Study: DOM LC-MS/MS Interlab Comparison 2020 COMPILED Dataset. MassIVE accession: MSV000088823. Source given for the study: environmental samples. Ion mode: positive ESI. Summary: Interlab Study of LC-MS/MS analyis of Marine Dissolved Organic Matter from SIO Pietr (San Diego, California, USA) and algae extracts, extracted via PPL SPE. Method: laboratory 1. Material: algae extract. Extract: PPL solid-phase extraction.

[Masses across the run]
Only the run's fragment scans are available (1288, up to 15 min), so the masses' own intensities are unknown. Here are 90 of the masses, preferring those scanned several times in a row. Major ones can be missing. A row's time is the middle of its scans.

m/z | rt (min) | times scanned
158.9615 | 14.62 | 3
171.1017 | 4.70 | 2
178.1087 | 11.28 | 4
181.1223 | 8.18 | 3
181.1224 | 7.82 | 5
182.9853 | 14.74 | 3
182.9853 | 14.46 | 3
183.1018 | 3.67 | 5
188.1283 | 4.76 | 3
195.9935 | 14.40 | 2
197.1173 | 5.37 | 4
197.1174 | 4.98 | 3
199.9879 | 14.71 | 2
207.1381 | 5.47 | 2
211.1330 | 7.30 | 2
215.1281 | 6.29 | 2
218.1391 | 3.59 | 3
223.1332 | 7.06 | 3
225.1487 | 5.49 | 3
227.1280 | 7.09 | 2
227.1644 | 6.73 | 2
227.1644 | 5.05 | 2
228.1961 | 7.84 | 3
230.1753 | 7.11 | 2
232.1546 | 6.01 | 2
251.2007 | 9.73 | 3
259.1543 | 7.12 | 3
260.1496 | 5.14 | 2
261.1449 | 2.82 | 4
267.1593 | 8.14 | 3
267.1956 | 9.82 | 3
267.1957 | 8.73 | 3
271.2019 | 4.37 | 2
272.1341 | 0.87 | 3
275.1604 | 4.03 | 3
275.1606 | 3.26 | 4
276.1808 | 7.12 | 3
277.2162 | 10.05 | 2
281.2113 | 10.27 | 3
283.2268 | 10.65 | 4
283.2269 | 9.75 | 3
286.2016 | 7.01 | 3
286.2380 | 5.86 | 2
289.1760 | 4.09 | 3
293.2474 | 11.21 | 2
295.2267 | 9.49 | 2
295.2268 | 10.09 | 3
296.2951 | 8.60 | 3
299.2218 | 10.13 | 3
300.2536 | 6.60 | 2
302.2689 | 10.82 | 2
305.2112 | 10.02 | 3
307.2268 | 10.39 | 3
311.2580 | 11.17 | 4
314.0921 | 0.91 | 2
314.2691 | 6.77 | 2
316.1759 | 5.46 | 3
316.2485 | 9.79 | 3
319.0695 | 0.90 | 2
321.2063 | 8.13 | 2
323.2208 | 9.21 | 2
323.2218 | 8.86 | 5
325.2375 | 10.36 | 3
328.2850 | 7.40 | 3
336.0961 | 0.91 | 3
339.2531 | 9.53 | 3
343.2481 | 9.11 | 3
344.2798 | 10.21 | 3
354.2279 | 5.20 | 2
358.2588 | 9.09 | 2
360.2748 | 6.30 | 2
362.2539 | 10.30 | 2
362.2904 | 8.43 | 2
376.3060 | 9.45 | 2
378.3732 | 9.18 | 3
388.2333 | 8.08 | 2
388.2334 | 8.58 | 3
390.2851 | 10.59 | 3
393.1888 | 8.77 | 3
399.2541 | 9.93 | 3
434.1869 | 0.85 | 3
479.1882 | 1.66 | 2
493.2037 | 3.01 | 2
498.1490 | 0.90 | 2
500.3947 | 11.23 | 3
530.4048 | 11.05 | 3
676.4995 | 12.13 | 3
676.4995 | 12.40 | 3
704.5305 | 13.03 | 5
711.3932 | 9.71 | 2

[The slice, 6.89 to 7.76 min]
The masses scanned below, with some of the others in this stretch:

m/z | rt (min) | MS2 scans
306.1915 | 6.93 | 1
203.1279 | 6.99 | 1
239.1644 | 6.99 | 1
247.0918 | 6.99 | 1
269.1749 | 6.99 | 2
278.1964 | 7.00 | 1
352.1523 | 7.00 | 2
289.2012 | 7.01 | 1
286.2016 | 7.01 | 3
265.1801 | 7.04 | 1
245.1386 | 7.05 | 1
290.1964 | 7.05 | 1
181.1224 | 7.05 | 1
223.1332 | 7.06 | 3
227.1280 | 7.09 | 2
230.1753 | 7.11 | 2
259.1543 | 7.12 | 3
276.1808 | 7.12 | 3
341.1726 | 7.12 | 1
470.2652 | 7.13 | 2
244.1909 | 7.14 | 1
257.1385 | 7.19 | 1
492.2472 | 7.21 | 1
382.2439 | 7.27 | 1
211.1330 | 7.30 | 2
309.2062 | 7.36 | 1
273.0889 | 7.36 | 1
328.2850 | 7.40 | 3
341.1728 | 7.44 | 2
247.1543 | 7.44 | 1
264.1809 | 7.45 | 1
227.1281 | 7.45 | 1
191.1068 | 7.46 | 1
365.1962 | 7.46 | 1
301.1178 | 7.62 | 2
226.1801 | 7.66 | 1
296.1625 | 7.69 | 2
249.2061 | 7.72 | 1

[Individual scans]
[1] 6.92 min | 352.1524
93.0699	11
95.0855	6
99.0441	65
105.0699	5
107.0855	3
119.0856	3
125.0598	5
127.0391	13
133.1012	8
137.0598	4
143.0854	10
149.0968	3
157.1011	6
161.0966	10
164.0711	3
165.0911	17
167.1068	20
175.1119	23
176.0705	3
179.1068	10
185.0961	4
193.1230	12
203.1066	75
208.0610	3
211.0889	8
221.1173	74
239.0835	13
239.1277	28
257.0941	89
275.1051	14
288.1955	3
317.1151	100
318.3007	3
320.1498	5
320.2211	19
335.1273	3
Best ion formula, uncertain: C15H27ClNO6+.
Peaks:
- 93.0699: C7H9+
- 95.0855: C7H11+
- 99.0441: C5H7O2+
- 105.0699: C8H9+
- 125.0598: C7H9O2+
- 127.0391: C6H7O3+
- 133.1012: C10H13+
- 143.0854: C11H11+
- 157.1011: C12H13+
- 161.0966: C11H13O+
- 165.0911: C10H13O2+
- 167.1068: C10H15O2+
- 175.1119: C12H15O+
- 179.1068: C11H15O2+
- 193.1230: C12H17O2+
- 203.1066: C13H15O2+
- 211.0889: C12H16ClO+
- 221.1173: C13H17O3+
- 239.0835: C13H16ClO2+
- 239.1277: C13H19O4+
- 257.0941: C13H18ClO3+
- 275.1051: C13H20ClO4+ (C2H7NO2 lost)
- 317.1151: C15H22ClO5+ (H2O + NH3 lost)

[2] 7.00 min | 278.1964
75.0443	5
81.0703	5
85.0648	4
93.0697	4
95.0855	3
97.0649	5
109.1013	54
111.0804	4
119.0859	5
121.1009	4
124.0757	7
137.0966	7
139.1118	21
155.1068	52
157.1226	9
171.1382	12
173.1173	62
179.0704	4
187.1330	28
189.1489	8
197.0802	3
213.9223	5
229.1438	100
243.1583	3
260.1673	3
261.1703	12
Likely formula C13H24O5 ([M+NH4]+, ion C13H28NO5+).
Peaks:
- 75.0443: C3H7O2+
- 81.0703: C6H9+
- 97.0649: C6H9O+
- 109.1013: C8H13+
- 111.0804: C7H11O+
- 119.0859: C9H11+
- 137.0966: C9H13O+
- 139.1118: C9H15O+
- 157.1226: C9H17O2+
- 171.1382: C10H19O2+
- 173.1173: C9H17O3+
- 187.1330: C10H19O3+ (C3H9NO2 lost)
- 189.1489: C10H21O3+ (C3H7NO2 lost)
- 229.1438: C12H21O4+
- 261.1703: C13H25O5+ (NH3 lost)

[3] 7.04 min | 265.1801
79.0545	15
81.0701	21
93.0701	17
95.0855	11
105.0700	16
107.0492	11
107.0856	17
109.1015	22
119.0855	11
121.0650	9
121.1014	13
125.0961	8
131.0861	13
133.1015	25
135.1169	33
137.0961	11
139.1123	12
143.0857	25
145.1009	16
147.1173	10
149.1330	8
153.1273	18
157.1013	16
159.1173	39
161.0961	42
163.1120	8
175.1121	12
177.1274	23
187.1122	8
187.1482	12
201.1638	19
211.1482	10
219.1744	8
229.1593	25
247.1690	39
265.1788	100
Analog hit: 7-methylidene-10-oxo-4-propan-2-ylundec-5-enoic acid | C=C(C=CC(CCC(=O)O)C(C)C)CCC(C)=O | [M+H]+ | delta +12.0000 | +C. Ion C16H25O3+, neutral C16H24O3. Treat the relationship as a lead only.
Peaks:
- 81.0701: C6H9+
- 93.0701: C7H9+
- 95.0855: C7H11+
- 105.0700: C8H9+
- 107.0856: C8H11+
- 109.1015: C8H13+
- 119.0855: C9H11+
- 121.0650: C8H9O+
- 131.0861: C10H11+
- 133.1015: C10H13+
- 135.1169: C10H15+
- 137.0961: C9H13O+
- 139.1123: C9H15O+
- 145.1009: C11H13+
- 147.1173: C11H15+
- 149.1330: C11H17+
- 159.1173: C12H15+
- 161.0961: C11H13O+
- 175.1121: C12H15O+ (C4H10O2 lost)
- 177.1274: C12H17O+ (C4H8O2 lost)
- 187.1122: C13H15O+
- 187.1482: C14H19+ (C2H6O3 lost)
- 201.1638: C15H21+ (CH2O2 + H2O lost)
- 211.1482: C16H19+ (3 H2O lost)
- 229.1593: C16H21O+ (2 H2O lost)
- 247.1690: C16H23O2+ (H2O lost)
- 265.1788: precursor

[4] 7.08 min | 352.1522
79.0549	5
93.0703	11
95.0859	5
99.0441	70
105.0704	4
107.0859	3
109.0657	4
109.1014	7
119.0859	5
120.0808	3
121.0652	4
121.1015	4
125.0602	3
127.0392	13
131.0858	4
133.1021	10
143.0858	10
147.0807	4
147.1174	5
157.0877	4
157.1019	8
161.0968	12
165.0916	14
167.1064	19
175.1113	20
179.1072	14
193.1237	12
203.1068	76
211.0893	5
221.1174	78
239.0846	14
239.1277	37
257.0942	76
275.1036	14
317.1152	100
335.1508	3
Best ion formula, uncertain: C15H27ClNO6+.
Peaks:
- 79.0549: C6H7+
- 93.0703: C7H9+
- 95.0859: C7H11+
- 99.0441: C5H7O2+
- 109.1014: C8H13+
- 119.0859: C9H11+
- 121.0652: C8H9O+
- 127.0392: C6H7O3+
- 133.1021: C10H13+
- 143.0858: C11H11+
- 147.0807: C10H11O+
- 147.1174: C11H15+
- 157.1019: C12H13+
- 161.0968: C11H13O+
- 165.0916: C10H13O2+
- 167.1064: C10H15O2+
- 175.1113: C12H15O+
- 179.1072: C11H15O2+
- 203.1068: C13H15O2+
- 211.0893: C12H16ClO+
- 221.1174: C13H17O3+
- 239.1277: C13H19O4+
- 257.0942: C13H18ClO3+
- 317.1152: C15H22ClO5+ (H2O + NH3 lost)

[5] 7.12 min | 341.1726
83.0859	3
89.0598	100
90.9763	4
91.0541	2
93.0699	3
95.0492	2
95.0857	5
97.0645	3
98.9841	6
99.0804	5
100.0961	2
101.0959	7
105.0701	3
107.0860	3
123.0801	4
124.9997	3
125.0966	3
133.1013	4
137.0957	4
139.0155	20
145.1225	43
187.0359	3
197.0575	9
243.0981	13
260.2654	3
Best ion formula, uncertain: C14H30O7P+.
Peaks:
- 89.0598: C4H9O2+
- 95.0857: C7H11+
- 98.9841: H4O4P+
- 99.0804: C6H11O+
- 101.0959: C6H13O+
- 133.1013: C10H13+
- 139.0155: C3H8O4P+
- 145.1225: C8H17O2+
- 197.0575: C6H14O5P+

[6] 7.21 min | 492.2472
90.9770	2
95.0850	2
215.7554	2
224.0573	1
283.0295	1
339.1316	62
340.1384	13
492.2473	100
The ion is C26H35N3NaO5+. This ion alone may not settle the call.
Peaks:
- 339.1316: C17H20N2NaO4+
- 492.2473: precursor

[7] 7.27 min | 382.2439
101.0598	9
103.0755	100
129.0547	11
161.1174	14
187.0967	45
Likely formula C17H32O8 ([M+NH4]+, ion C17H36NO8+).
Peaks:
- 101.0598: C5H9O2+
- 103.0755: C5H11O2+
- 129.0547: C6H9O3+
- 161.1174: C8H17O3+
- 187.0967: C9H15O4+

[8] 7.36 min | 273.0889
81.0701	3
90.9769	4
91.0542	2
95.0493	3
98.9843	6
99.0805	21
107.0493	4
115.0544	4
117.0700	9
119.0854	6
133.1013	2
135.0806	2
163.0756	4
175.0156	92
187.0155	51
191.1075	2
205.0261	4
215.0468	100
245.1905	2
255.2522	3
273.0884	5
Best ion formula, uncertain: C12H18O5P+.
Peaks:
- 98.9843: H4O4P+
- 99.0805: C6H11O+
- 115.0544: C9H7+
- 117.0700: C9H9+
- 119.0854: C9H11+
- 175.0156: C6H8O4P+ (C6H10O lost)
- 187.0155: C7H8O4P+ (C5H10O lost)
- 205.0261: C7H10O5P+ (C5H8 lost)
- 215.0468: C9H12O4P+ (C3H6O lost)
- 273.0884: precursor

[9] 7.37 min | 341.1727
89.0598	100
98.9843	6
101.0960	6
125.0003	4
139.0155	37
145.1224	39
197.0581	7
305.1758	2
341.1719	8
Best ion formula, uncertain: C14H30O7P+.
Peaks:
- 89.0598: C4H9O2+
- 98.9843: H4O4P+
- 101.0960: C6H13O+
- 125.0003: C2H6O4P+
- 139.0155: C3H8O4P+
- 145.1224: C8H17O2+
- 197.0581: C6H14O5P+
- 341.1719: precursor

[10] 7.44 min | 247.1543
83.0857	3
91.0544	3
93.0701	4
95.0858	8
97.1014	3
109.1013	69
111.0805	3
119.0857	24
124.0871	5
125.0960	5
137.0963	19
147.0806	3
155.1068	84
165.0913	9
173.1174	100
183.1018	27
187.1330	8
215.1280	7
Tentatively dimethyl 2-hydroxydecanedioate, COC(=O)CCCCCCCC(O)C(=O)OC or a related isomer (C12H22O5, [M+H]+).
Peaks:
- 95.0858: C7H11+
- 109.1013: C8H13+
- 119.0857: C9H11+
- 125.0960: C8H13O+
- 137.0963: C9H13O+
- 155.1068: C9H15O2+ (C3H8O3 lost)
- 165.0913: C10H13O2+
- 173.1174: C9H17O3+ (C3H6O2 lost)
- 183.1018: C10H15O3+
- 187.1330: C10H19O3+ (C2H4O2 lost)
- 215.1280: C11H19O4+ (CH4O lost)
Possible structures for C12H22O5 [M+H]+ (probability):
- 0.35 dimethyl 2-hydroxydecanedioate, COC(=O)CCCCCCCC(O)C(=O)OC
- 0.65 something else

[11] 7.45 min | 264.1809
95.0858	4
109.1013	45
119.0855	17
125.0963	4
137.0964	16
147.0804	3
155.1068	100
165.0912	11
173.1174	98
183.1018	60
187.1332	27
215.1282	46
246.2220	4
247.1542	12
Elutes with scan 10, and together they fit one molecule, C12H22O5, as [M+H]+ there and [M+NH4]+ here. That would make the ion C12H26NO5+.
Peaks:
- 95.0858: C7H11+
- 109.1013: C8H13+
- 119.0855: C9H11+
- 125.0963: C8H13O+
- 137.0964: C9H13O+
- 155.1068: C9H15O2+
- 165.0912: C10H13O2+
- 173.1174: C9H17O3+ (C3H9NO2 lost)
- 183.1018: C10H15O3+
- 187.1332: C10H19O3+ (C2H7NO2 lost)
- 215.1282: C11H19O4+
- 247.1542: C12H23O5+ (NH3 lost)
Possible structures for C12H22O5 [M+NH4]+ (probability):
- 0.45 dimethyl 2-hydroxydecanedioate, COC(=O)CCCCCCCC(O)C(=O)OC
- 0.04 dimethyl 2-methoxynonanedioate, COC(=O)CCCCCCC(OC)C(=O)OC
- 0.51 something else

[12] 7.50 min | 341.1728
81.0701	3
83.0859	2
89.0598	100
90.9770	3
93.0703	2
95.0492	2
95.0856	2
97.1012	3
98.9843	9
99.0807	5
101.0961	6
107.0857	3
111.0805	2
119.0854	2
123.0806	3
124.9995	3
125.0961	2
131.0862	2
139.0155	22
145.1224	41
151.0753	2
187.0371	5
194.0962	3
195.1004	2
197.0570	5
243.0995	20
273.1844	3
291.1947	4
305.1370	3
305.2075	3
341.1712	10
Best ion formula, uncertain: C14H30O7P+.
Peaks:
- 89.0598: C4H9O2+
- 98.9843: H4O4P+
- 99.0807: C6H11O+
- 101.0961: C6H13O+
- 139.0155: C3H8O4P+
- 145.1224: C8H17O2+
- 187.0371: C4H12O6P+
- 197.0570: C6H14O5P+
- 243.0995: C8H20O6P+ (C6H10O lost)
- 341.1712: precursor

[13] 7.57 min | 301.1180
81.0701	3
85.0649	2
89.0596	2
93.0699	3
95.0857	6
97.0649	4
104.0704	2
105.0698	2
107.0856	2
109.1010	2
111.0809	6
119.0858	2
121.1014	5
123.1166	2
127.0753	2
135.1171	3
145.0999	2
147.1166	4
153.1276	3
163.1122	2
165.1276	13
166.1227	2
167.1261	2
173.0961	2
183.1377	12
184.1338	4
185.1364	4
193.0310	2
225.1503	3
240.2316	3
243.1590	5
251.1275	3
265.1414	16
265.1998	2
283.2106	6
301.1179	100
Likely formula C13H23ClO4 ([M+Na]+, ion C13H23ClNaO4+). A better scan would help confirm this.
Peaks:
- 81.0701: C6H9+
- 85.0649: C5H9O+
- 89.0596: C4H9O2+
- 93.0699: C7H9+
- 95.0857: C7H11+
- 97.0649: C6H9O+
- 105.0698: C8H9+
- 107.0856: C8H11+
- 109.1010: C8H13+
- 111.0809: C7H11O+
- 119.0858: C9H11+
- 123.1166: C9H15+
- 127.0753: C7H11O2+
- 135.1171: C10H15+
- 147.1166: C11H15+
- 153.1276: C10H17O+
- 163.1122: C11H15O+
- 165.1276: C11H17O+
- 183.1377: C11H19O2+
- 243.1590: C13H23O4+ (ClNa lost)
- 265.1414: C13H22NaO4+ (HCl lost)
- 301.1179: precursor

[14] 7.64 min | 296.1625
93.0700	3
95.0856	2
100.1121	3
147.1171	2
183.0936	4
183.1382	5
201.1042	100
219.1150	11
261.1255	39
Comes out with scan 13, and together they fit one molecule, C13H23ClO4, as [M+Na]+ there and [M+NH4]+ here. So this ion is probably C13H27ClNO4+.
Peaks:
- 183.1382: C11H19O2+
- 201.1042: C11H18ClO+
- 219.1150: C11H20ClO2+ (C2H7NO2 lost)
- 261.1255: C13H22ClO3+ (H2O + NH3 lost)

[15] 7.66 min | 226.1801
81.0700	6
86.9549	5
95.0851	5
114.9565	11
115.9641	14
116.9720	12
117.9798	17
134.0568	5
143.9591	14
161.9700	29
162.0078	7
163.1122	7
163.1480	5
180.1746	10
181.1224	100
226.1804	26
The ion is C13H24NO2+. A better scan would help confirm this.
Peaks:
- 81.0700: C6H9+
- 95.0851: C7H11+
- 163.1122: C11H15O+
- 163.1480: C12H19+ (CH5NO2 lost)
- 180.1746: C12H22N+ (CH2O2 lost)
- 181.1224: C11H17O2+ (C2H7N lost)
- 226.1804: precursor

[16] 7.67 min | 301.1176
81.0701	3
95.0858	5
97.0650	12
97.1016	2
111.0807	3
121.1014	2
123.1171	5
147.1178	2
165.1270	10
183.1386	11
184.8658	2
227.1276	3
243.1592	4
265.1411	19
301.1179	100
Likely formula C13H23ClO4 ([M+Na]+, ion C13H23ClNaO4+).
Peaks:
- 81.0701: C6H9+
- 95.0858: C7H11+
- 97.0650: C6H9O+
- 97.1016: C7H13+
- 111.0807: C7H11O+
- 123.1171: C9H15+
- 147.1178: C11H15+
- 165.1270: C11H17O+
- 183.1386: C11H19O2+
- 243.1592: C13H23O4+ (ClNa lost)
- 265.1411: C13H22NaO4+ (HCl lost)
- 301.1179: precursor

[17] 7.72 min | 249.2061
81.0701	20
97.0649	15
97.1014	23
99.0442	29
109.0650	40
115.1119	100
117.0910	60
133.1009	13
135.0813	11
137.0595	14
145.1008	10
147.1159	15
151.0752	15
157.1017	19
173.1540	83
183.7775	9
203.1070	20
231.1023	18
Likely formula C13H28O4 ([M+H]+, ion C13H29O4+).
Peaks:
- 81.0701: C6H9+
- 97.0649: C6H9O+
- 97.1014: C7H13+
- 99.0442: C5H7O2+
- 109.0650: C7H9O+
- 115.1119: C7H15O+
- 117.0910: C6H13O2+
- 133.1009: C10H13+
- 173.1540: C10H21O2+ (C3H8O2 lost)
Possible structures for C13H28O4 [M+H]+ (probability):
- 0.21 Tri(propylene glycol) butyl ether, CCCCOCC(C)OCC(C)OCC(C)O
- 0.08 1-[1-(2-butoxypropoxy)propan-2-yloxy]propan-2-ol, CCCCOC(C)COCC(C)OCC(C)O
- 0.07 1-[3-[3-(2-methylpropoxy)propoxy]propoxy]propan-1-ol, CCC(O)OCCCOCCCOCC(C)C
- 0.07 Tripropylene glycol butyl ether, CCCCOC(CC)OC(C)COC(O)CC
- 0.04 2-[2-(2-butoxypropoxy)propoxy]propan-1-ol, CCCCOC(C)COC(C)COC(C)CO
- 0.53 something else

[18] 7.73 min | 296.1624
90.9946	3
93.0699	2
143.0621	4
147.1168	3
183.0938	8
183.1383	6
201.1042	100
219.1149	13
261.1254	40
Elutes with scan 13, and together they fit one molecule, C13H23ClO4, as [M+Na]+ there and [M+NH4]+ here. That would make the ion C13H27ClNO4+.
Peaks:
- 183.0938: C11H16Cl+
- 183.1383: C11H19O2+
- 201.1042: C11H18ClO+
- 219.1149: C11H20ClO2+ (C2H7NO2 lost)
- 261.1254: C13H22ClO3+ (H2O + NH3 lost)

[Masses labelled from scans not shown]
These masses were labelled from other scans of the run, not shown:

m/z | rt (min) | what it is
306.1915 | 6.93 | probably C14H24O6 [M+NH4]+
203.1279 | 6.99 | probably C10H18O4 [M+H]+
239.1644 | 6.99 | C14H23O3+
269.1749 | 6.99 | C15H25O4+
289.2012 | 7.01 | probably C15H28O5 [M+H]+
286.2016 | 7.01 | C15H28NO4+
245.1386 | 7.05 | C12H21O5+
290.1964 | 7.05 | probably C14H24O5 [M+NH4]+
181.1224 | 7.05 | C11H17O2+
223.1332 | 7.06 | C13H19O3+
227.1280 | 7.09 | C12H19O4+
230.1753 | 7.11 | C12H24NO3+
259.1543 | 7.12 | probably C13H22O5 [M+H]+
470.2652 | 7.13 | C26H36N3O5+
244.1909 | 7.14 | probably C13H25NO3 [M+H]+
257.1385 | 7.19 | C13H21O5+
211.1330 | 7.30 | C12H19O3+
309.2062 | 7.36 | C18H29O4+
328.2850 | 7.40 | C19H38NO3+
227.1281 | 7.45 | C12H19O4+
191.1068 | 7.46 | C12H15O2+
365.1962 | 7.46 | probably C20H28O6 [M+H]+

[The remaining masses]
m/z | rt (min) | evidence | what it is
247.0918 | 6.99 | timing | probably [M+2Na-H]+ of the molecule that gives 203.1279 (C10H18O4)
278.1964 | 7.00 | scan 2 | probably C13H24O5 [M+NH4]+
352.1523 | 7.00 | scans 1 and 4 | tentatively C15H27ClNO6+
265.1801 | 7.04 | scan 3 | probably C16H24O3 [M+H]+
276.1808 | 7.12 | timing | probably [M+NH4]+ of the molecule that gives 259.1543 (C13H22O5)
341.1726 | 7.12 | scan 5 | tentatively C14H30O7P+
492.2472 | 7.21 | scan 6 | probably C26H35N3NaO5+
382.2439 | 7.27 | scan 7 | probably C17H32O8 [M+NH4]+
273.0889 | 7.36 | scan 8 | tentatively C12H18O5P+
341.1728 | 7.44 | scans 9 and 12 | tentatively C14H30O7P+
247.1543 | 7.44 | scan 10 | tentatively dimethyl 2-hydroxydecanedioate or an isomer, C12H22O5 [M+H]+
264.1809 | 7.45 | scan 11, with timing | probably [M+NH4]+ of the molecule that gives 247.1543 (tentatively dimethyl 2-hydroxydecanedioate or an isomer)
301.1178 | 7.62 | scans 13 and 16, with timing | probably [M+Na]+ of the molecule that gives 296.1625 (C13H23ClO4)
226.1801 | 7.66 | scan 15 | probably C13H24NO2+
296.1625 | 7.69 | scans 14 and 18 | probably C13H23ClO4 [M+NH4]+
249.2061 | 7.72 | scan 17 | probably C13H28O4 [M+H]+

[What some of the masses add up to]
- At 6.99 min, 2 masses probably come from one molecule, C10H18O4: 203.1279 [M+H]+ and 247.0918 [M+2Na-H]+.
- At 7.12 min, 2 masses probably come from one molecule, C13H22O5: 259.1543 [M+H]+ and 276.1808 [M+NH4]+.
- At 7.44 min, 2 masses probably come from one molecule, tentatively dimethyl 2-hydroxydecanedioate or an isomer (C12H22O5): 247.1543 [M+H]+ and 264.1809 [M+NH4]+.
- At 7.69 min, 2 masses probably come from one molecule, C13H23ClO4: 296.1625 [M+NH4]+ and 301.1178 [M+Na]+.